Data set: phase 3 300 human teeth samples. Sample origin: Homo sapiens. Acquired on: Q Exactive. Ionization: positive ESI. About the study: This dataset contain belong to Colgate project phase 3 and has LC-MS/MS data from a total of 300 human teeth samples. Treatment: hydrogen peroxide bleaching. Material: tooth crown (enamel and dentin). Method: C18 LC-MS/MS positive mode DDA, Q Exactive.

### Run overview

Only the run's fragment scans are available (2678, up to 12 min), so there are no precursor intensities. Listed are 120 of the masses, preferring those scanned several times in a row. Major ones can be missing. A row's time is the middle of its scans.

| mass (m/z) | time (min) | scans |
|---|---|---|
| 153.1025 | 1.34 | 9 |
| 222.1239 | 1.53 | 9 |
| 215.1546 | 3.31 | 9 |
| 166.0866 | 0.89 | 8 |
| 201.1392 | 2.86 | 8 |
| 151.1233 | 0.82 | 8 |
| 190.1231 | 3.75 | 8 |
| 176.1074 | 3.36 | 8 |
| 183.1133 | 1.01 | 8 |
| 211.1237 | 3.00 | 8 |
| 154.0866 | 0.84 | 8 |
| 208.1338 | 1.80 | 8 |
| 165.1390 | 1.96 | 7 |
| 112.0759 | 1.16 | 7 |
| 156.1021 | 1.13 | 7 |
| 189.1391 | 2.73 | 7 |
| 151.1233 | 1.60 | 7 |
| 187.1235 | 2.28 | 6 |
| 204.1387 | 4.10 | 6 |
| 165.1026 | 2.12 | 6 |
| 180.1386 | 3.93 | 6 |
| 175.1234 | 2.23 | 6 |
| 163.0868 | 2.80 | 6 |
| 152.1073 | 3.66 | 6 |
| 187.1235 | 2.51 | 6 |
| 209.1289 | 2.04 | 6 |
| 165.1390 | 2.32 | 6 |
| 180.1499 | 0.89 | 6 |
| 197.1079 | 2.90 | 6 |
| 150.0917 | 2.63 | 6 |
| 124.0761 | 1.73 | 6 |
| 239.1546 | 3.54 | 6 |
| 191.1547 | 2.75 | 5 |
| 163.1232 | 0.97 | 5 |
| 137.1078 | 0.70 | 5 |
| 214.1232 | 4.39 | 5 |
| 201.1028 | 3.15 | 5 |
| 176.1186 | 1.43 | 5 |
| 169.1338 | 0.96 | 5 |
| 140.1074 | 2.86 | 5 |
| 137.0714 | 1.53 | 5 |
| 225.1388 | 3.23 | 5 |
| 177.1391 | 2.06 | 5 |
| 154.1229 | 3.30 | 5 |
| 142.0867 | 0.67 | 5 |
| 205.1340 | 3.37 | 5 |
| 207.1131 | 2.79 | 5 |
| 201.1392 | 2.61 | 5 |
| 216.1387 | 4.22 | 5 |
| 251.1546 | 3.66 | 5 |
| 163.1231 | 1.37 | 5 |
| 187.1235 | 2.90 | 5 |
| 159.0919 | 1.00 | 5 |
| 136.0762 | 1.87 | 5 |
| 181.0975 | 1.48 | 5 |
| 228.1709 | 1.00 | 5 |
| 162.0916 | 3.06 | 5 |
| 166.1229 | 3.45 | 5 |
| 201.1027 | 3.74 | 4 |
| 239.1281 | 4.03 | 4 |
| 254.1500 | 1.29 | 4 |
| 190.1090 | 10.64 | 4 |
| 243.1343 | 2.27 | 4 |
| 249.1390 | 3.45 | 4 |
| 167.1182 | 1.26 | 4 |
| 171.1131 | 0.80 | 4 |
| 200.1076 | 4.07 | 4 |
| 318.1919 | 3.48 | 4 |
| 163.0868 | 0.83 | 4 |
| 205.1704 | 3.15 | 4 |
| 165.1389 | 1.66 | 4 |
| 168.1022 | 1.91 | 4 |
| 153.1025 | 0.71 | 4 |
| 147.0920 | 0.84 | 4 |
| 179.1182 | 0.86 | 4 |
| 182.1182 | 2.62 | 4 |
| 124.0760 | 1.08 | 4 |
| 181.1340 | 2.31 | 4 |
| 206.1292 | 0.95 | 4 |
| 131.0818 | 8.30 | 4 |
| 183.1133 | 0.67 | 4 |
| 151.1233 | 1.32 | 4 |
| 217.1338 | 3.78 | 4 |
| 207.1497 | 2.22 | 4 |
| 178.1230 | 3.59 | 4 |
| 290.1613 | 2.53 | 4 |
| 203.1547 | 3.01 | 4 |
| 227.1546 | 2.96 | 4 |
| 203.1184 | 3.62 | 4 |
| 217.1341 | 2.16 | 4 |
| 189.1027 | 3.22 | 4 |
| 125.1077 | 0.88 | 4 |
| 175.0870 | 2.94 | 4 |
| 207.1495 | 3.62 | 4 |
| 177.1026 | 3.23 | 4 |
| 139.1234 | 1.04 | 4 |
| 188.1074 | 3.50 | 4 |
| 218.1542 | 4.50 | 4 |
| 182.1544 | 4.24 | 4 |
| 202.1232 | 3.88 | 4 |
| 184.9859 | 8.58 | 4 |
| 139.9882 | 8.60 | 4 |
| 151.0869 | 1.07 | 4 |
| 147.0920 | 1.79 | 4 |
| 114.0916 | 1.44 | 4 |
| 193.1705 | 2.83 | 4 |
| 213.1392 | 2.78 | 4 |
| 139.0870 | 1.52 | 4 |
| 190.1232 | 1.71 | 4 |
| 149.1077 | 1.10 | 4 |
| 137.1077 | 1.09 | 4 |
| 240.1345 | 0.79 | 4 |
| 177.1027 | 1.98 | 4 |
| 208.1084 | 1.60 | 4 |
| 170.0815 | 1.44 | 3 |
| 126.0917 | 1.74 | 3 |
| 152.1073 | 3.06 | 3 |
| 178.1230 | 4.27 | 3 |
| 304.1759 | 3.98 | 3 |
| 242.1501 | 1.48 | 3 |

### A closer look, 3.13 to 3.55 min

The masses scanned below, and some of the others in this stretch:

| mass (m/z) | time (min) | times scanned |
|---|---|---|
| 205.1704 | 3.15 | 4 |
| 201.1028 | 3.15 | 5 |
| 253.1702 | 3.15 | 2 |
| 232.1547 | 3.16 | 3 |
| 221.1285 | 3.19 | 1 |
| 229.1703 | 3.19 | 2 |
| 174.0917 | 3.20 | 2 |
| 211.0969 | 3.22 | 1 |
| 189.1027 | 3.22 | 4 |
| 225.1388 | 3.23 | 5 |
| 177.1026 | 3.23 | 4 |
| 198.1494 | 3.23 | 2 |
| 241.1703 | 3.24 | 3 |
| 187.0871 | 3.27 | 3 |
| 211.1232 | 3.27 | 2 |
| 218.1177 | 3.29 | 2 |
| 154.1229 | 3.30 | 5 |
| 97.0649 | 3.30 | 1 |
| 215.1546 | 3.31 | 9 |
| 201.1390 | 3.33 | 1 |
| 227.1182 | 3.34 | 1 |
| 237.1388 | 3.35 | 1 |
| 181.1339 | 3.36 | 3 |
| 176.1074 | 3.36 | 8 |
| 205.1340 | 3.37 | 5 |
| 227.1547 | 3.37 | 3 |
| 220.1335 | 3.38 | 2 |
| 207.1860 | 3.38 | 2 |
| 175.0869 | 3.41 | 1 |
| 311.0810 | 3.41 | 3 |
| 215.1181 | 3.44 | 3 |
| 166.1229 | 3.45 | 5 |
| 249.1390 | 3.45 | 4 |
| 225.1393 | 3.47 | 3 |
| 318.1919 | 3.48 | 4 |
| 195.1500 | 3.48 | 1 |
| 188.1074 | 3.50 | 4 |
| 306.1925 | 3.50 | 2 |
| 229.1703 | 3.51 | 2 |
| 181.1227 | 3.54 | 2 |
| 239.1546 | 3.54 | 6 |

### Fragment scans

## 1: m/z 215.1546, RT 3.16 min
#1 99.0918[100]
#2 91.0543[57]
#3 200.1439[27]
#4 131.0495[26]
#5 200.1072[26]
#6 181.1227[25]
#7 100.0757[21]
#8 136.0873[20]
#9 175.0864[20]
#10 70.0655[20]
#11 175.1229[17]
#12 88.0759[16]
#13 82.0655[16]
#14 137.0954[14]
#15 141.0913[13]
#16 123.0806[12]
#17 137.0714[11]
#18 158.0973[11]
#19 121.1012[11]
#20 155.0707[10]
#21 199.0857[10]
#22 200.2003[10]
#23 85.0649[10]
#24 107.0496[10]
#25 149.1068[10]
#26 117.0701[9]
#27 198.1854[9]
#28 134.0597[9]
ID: Ion C14H19N2+, likely [M+H]+ of C14H18N2; structure open.

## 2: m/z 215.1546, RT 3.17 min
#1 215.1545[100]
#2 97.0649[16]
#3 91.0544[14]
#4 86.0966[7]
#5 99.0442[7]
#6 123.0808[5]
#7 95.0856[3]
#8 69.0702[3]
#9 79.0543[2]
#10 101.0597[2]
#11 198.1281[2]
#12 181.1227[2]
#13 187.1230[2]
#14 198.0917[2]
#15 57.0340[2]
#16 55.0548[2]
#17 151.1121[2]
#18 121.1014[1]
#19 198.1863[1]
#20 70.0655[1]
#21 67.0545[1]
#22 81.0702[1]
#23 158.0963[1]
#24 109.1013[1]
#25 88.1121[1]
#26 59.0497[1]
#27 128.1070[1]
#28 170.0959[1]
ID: Best ion formula, uncertain: C14H19N2+. This scan alone may not settle the call. Estimated probability 0.75.
Peaks: 55.0548: C4H7+ | 67.0545: C5H7+ | 69.0702: C5H9+ | 70.0655: C4H8N+ | 79.0543: C6H7+ | 81.0702: C6H9+ | 86.0966: C5H12N+ | 88.1121: C5H14N+ | 91.0544: C7H7+ | 95.0856: C7H11+ | 109.1013: C8H13+ | 121.1014: C9H13+ (C5H6N2 lost) | 158.0963: C11H12N+ (C3H7N lost) | 170.0959: C12H12N+ (C2H7N lost) | 187.1230: C12H15N2+ (C2H4 lost) | 198.1281: C14H16N+ (NH3 lost) | 215.1545: C14H19N2+ precursor

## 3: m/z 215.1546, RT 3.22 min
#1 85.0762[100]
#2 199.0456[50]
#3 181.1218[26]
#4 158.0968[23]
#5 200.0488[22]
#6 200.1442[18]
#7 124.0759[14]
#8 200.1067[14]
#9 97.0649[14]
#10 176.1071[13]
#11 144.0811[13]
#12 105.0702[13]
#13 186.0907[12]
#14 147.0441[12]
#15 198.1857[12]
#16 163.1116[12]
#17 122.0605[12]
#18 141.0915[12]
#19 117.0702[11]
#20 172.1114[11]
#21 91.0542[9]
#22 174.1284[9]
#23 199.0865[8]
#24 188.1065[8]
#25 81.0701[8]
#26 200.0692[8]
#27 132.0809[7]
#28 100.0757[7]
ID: Best ion formula, uncertain: C14H19N2+. Much of the strong signal is not assigned to this ion.

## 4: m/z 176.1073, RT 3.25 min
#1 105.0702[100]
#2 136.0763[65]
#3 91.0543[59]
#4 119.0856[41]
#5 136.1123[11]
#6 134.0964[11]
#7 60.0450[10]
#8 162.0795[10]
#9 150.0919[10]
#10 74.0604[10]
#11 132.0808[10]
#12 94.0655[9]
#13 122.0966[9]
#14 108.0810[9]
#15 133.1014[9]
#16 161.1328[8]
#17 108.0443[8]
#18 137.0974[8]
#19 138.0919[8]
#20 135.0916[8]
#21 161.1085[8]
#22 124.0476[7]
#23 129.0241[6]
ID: Composition C11H14NO+; not identified further. Estimated probability 0.98.
Peaks: 60.0450: C2H6NO+ | 74.0604: C3H8NO+ | 91.0543: C7H7+ (C4H7NO lost) | 94.0655: C6H8N+ (C5H6O lost) | 105.0702: C8H9+ (C3H5NO lost) | 108.0443: C6H6NO+ (C5H8 lost) | 108.0810: C7H10N+ (C4H4O lost) | 119.0856: C9H11+ (C2H3NO lost) | 122.0966: C8H12N+ (C3H2O lost) | 132.0808: C9H10N+ (C2H4O lost) | 133.1014: C10H13+ (HNCO lost) | 134.0964: C9H12N+ (C2H2O lost) | 136.0763: C8H10NO+ (C3H4 lost) | 138.0919: C8H12NO+ (C3H2 lost) | 150.0919: C9H12NO+ (C2H2 lost)

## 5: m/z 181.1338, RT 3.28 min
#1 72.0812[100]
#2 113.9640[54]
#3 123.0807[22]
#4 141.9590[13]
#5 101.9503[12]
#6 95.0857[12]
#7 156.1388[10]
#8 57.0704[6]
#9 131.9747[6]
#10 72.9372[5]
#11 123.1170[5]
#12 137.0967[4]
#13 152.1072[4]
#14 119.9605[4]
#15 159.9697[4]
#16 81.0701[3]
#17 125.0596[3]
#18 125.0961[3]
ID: Ion C10H17N2O+, likely [M+H]+ of C10H16N2O; structure open. Estimated probability 0.74.
Peaks: 57.0704: C4H9+ | 72.0812: C4H10N+ | 95.0857: C7H11+ (C3H6N2O lost) | 123.0807: C8H11O+ (C2H6N2 lost) | 123.1170: C9H15+ (CH2N2O lost) | 137.0967: C9H13O+ (CH4N2 lost) | 152.1072: C9H14NO+ (CH3N lost)

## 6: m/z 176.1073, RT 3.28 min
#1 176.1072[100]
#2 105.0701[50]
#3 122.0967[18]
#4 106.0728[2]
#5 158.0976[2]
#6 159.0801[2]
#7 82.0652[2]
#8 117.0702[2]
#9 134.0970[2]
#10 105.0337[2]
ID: Composition C11H14NO+; not identified further. Estimated probability 1.00.
Peaks: 105.0701: C8H9+ (C3H5NO lost) | 122.0967: C8H12N+ (C3H2O lost) | 176.1072: C11H14NO+ precursor

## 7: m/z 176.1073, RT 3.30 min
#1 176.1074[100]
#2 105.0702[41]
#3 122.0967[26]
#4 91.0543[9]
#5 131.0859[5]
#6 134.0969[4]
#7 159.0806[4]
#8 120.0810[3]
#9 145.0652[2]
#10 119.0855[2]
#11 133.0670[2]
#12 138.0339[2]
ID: Composition C11H14NO+; not identified further. Estimated probability 1.00.
Peaks: 91.0543: C7H7+ (C4H7NO lost) | 105.0702: C8H9+ (C3H5NO lost) | 119.0855: C9H11+ (C2H3NO lost) | 120.0810: C8H10N+ (C3H4O lost) | 122.0967: C8H12N+ (C3H2O lost) | 131.0859: C10H11+ (CH3NO lost) | 134.0969: C9H12N+ (C2H2O lost) | 145.0652: C10H9O+ (CH5N lost) | 159.0806: C11H11O+ (NH3 lost) | 176.1074: C11H14NO+ precursor

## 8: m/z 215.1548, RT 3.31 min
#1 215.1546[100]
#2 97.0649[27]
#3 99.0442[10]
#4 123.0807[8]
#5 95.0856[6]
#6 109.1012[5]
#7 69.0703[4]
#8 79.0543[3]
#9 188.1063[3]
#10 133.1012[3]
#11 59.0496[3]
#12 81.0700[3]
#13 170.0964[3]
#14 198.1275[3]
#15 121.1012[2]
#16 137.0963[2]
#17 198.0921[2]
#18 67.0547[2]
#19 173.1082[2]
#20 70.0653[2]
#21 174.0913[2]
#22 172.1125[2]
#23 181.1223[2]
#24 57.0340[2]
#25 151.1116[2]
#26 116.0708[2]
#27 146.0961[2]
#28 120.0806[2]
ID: Best ion formula, uncertain: C14H19N2+. This scan alone may not settle the call.

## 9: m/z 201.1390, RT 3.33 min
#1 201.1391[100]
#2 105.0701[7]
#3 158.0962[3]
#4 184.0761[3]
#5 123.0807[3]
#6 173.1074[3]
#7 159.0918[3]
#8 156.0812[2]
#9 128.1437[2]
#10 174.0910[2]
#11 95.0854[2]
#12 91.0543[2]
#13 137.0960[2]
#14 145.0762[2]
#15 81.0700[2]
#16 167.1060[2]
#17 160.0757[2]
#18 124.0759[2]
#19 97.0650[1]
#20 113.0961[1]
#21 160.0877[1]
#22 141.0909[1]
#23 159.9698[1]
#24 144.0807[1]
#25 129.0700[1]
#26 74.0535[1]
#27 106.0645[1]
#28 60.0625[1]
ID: Precursor loses C2H4 to 173.1074, C3H6 to 159.0918, C2H7N to 156.0812, C4H8 to 145.0762. Small ions: 173.1074 C11H13N2+, 159.0918 C10H11N2+, 158.0962 C11H12N+, 156.0812 C11H10N+, 145.0762 C9H9N2+, 144.0807 C10H10N+, 129.0700 C10H9+, 105.0701 C8H9+, 95.0854 C7H11+, 91.0543 C7H7+, 81.0700 C6H9+. Possible markers: 159.0918 (tryptophan immonium), 91.0543 (benzyl or tropylium).

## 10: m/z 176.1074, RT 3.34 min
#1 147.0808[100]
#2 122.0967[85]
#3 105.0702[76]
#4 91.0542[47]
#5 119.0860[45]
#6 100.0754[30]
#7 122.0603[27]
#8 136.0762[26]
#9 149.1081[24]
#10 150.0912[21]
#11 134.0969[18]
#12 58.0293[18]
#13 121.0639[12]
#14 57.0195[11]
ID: Composition C11H14NO+; not identified further. Estimated probability 0.99.
Peaks: 58.0293: C2H4NO+ | 91.0542: C7H7+ (C4H7NO lost) | 100.0754: C5H10NO+ (C6H4 lost) | 105.0702: C8H9+ (C3H5NO lost) | 119.0860: C9H11+ (C2H3NO lost) | 122.0603: C7H8NO+ (C4H6 lost) | 122.0967: C8H12N+ (C3H2O lost) | 134.0969: C9H12N+ (C2H2O lost) | 136.0762: C8H10NO+ (C3H4 lost) | 147.0808: C10H11O+ (CH3N lost) | 150.0912: C9H12NO+ (C2H2 lost)

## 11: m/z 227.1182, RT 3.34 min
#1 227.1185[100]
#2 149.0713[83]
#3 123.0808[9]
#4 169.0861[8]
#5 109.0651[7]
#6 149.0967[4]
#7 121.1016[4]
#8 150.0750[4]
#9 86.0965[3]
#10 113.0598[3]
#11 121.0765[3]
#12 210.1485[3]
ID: Composition C14H15N2O+; not identified further. Estimated probability 0.92.
Peaks: 109.0651: C7H9O+ | 123.0808: C8H11O+ | 149.0713: C8H9N2O+ (C6H6 lost) | 149.0967: C10H13O+ (C4H2N2 lost) | 227.1185: C14H15N2O+ precursor

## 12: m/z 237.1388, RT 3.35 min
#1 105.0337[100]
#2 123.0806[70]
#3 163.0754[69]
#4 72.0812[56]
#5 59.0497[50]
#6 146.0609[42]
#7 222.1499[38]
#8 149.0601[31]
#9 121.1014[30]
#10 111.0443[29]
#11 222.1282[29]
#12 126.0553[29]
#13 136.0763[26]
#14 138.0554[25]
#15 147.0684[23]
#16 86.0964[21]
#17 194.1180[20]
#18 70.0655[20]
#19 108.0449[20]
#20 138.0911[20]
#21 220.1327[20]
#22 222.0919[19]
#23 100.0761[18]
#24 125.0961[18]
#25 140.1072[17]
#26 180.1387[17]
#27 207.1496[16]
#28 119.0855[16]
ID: Small ions: 121.1014 C9H13+, 119.0855 C9H11+, 100.0761 C5H10NO+, 86.0964 C5H12N+, 72.0812 C4H10N+, 70.0655 C4H8N+, 59.0497 C3H7O+. Possible markers: 86.0964 (leucine or isoleucine immonium), 70.0655 (proline immonium).

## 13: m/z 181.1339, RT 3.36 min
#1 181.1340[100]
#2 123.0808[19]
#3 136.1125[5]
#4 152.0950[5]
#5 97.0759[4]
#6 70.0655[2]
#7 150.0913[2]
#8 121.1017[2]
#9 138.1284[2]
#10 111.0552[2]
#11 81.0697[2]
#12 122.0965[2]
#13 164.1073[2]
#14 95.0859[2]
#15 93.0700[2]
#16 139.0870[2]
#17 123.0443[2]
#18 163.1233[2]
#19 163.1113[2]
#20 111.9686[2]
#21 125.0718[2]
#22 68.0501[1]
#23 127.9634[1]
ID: Composition C10H17N2O+; not identified further. Estimated probability 1.00.
Peaks: 68.0501: C4H6N+ | 70.0655: C4H8N+ | 81.0697: C6H9+ | 93.0700: C7H9+ (C3H8N2O lost) | 95.0859: C7H11+ (C3H6N2O lost) | 97.0759: C5H9N2+ (C5H8O lost) | 111.0552: C5H7N2O+ (C5H10 lost) | 121.1017: C9H13+ (CH4N2O lost) | 122.0965: C8H12N+ (C2H5NO lost) | 123.0808: C8H11O+ (C2H6N2 lost) | 125.0718: C6H9N2O+ (C4H8 lost) | 136.1125: C9H14N+ (CH3NO lost) | 138.1284: C9H16N+ (HNCO lost) | 139.0870: C7H11N2O+ (C3H6 lost) | 150.0913: C9H12NO+ (CH5N lost) | 152.0950: C8H12N2O+• | 163.1233: C10H15N2+ (H2O lost) | 164.1073: C10H14NO+ (NH3 lost) | 181.1340: C10H17N2O+ precursor

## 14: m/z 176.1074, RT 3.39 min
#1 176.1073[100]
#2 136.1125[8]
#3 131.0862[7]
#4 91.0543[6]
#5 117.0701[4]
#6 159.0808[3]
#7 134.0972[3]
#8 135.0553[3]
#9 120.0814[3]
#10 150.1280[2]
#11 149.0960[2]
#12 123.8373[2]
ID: Composition C11H14NO+; not identified further. Estimated probability 0.99.
Peaks: 91.0543: C7H7+ (C4H7NO lost) | 117.0701: C9H9+ (C2H5NO lost) | 120.0814: C8H10N+ (C3H4O lost) | 131.0862: C10H11+ (CH3NO lost) | 134.0972: C9H12N+ (C2H2O lost) | 149.0960: C10H13O+ (HCN lost) | 159.0808: C11H11O+ (NH3 lost) | 176.1073: C11H14NO+ precursor

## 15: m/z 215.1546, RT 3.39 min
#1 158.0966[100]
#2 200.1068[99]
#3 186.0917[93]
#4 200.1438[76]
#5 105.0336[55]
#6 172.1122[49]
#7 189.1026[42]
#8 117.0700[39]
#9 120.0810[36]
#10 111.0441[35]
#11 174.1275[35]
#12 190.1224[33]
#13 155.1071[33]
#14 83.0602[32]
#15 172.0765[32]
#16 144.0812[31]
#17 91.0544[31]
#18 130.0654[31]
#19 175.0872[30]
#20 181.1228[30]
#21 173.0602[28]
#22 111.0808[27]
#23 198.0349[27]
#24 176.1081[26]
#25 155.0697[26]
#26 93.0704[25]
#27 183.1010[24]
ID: Best ion formula, uncertain: C14H19N2+. Much of the strong signal is not assigned to this ion.

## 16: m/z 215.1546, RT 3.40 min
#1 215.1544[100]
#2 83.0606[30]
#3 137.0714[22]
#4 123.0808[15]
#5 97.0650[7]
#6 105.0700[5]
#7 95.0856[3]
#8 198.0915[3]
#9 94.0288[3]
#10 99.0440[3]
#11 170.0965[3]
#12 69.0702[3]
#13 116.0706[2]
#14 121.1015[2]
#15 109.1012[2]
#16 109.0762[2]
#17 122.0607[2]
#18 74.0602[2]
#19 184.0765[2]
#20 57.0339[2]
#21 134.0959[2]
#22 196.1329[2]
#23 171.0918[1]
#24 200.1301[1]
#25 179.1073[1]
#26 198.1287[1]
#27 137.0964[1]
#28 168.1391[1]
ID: Best ion formula, uncertain: C14H19N2+. The call may need more than this one scan.

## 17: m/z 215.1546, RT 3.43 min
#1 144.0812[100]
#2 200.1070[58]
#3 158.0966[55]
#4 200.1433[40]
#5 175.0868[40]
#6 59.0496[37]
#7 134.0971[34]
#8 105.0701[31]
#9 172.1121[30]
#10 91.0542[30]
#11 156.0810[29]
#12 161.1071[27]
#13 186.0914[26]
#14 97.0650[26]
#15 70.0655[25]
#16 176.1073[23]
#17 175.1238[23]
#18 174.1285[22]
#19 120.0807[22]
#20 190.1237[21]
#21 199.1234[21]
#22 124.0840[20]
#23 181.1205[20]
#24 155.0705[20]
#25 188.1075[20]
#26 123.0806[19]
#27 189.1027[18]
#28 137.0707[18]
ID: Best ion formula, uncertain: C14H19N2+. Estimated probability 0.54.
Peaks: 70.0655: C4H8N+ | 91.0542: C7H7+ | 105.0701: C8H9+ | 120.0807: C8H10N+ (C6H9N lost) | 134.0971: C9H12N+ (C5H7N lost) | 144.0812: C10H10N+ (C4H9N lost) | 156.0810: C11H10N+ (C3H9N lost) | 158.0966: C11H12N+ (C3H7N lost) | 161.1071: C10H13N2+ (C4H6 lost) | 172.1121: C12H14N+ (C2H5N lost) | 174.1285: C12H16N+ (C2H3N lost) | 175.1238: C11H15N2+ (C3H4 lost) | 199.1234: C13H15N2+ (CH4 lost)

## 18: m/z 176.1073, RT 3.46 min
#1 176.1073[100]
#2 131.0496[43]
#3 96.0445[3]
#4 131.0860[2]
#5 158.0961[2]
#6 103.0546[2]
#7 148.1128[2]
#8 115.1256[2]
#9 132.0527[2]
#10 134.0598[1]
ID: Composition C11H14NO+; not identified further. Estimated probability 1.00.
Peaks: 96.0445: C5H6NO+ (C6H8 lost) | 103.0546: C8H7+ (C3H7NO lost) | 131.0496: C9H7O+ (C2H7N lost) | 131.0860: C10H11+ (CH3NO lost) | 158.0961: C11H12N+ (H2O lost) | 176.1073: C11H14NO+ precursor

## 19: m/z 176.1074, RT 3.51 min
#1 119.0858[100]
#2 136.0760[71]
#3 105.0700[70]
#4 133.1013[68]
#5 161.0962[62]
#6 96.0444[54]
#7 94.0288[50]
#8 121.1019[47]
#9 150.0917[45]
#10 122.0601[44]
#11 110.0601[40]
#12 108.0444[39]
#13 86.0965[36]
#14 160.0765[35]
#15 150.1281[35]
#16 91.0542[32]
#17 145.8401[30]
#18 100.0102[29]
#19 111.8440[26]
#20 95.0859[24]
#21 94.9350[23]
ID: Best ion formula, uncertain: C11H14NO+. Estimated probability 0.83.
Peaks: 91.0542: C7H7+ (C4H7NO lost) | 94.0288: C5H4NO+ (C6H10 lost) | 95.0859: C7H11+ (C4H3NO lost) | 96.0444: C5H6NO+ (C6H8 lost) | 105.0700: C8H9+ (C3H5NO lost) | 108.0444: C6H6NO+ (C5H8 lost) | 110.0601: C6H8NO+ (C5H6 lost) | 119.0858: C9H11+ (C2H3NO lost) | 121.1019: C9H13+ (C2HNO lost) | 122.0601: C7H8NO+ (C4H6 lost) | 133.1013: C10H13+ (HNCO lost) | 136.0760: C8H10NO+ (C3H4 lost) | 150.0917: C9H12NO+ (C2H2 lost) | 160.0765: C10H10NO+ (CH4 lost)

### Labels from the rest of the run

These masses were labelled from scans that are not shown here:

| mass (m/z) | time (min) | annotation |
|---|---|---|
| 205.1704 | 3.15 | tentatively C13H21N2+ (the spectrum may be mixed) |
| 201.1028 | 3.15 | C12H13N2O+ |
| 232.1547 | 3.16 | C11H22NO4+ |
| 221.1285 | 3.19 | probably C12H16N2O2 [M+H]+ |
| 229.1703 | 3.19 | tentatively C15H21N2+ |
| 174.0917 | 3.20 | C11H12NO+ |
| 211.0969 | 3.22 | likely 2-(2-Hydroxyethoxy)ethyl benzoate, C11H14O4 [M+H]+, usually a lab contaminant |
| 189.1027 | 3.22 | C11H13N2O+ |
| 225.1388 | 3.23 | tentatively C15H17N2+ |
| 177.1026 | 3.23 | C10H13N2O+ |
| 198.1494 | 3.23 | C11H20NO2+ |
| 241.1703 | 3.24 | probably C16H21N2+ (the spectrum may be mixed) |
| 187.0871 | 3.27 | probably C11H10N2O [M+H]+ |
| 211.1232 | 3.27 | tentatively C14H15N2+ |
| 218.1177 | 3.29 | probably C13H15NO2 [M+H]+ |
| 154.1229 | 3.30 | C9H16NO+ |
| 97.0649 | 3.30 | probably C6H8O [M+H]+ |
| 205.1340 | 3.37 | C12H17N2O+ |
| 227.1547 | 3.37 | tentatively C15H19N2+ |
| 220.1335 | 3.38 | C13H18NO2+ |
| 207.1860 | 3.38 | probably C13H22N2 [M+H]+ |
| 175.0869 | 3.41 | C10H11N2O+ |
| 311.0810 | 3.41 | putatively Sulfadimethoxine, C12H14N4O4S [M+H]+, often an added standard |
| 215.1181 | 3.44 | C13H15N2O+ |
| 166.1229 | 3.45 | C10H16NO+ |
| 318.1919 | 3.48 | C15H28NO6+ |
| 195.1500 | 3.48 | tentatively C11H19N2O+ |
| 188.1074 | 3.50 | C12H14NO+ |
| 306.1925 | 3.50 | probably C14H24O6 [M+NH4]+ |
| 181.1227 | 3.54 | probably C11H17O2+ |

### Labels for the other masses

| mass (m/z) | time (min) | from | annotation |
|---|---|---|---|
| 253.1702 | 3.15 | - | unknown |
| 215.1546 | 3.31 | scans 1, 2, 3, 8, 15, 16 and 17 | probably C14H18N2 [M+H]+ |
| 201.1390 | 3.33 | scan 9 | unknown |
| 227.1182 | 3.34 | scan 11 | C14H15N2O+ |
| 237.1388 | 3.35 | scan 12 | unknown |
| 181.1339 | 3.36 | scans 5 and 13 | probably C10H16N2O [M+H]+ |
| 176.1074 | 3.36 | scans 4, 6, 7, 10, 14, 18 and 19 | C11H14NO+ |
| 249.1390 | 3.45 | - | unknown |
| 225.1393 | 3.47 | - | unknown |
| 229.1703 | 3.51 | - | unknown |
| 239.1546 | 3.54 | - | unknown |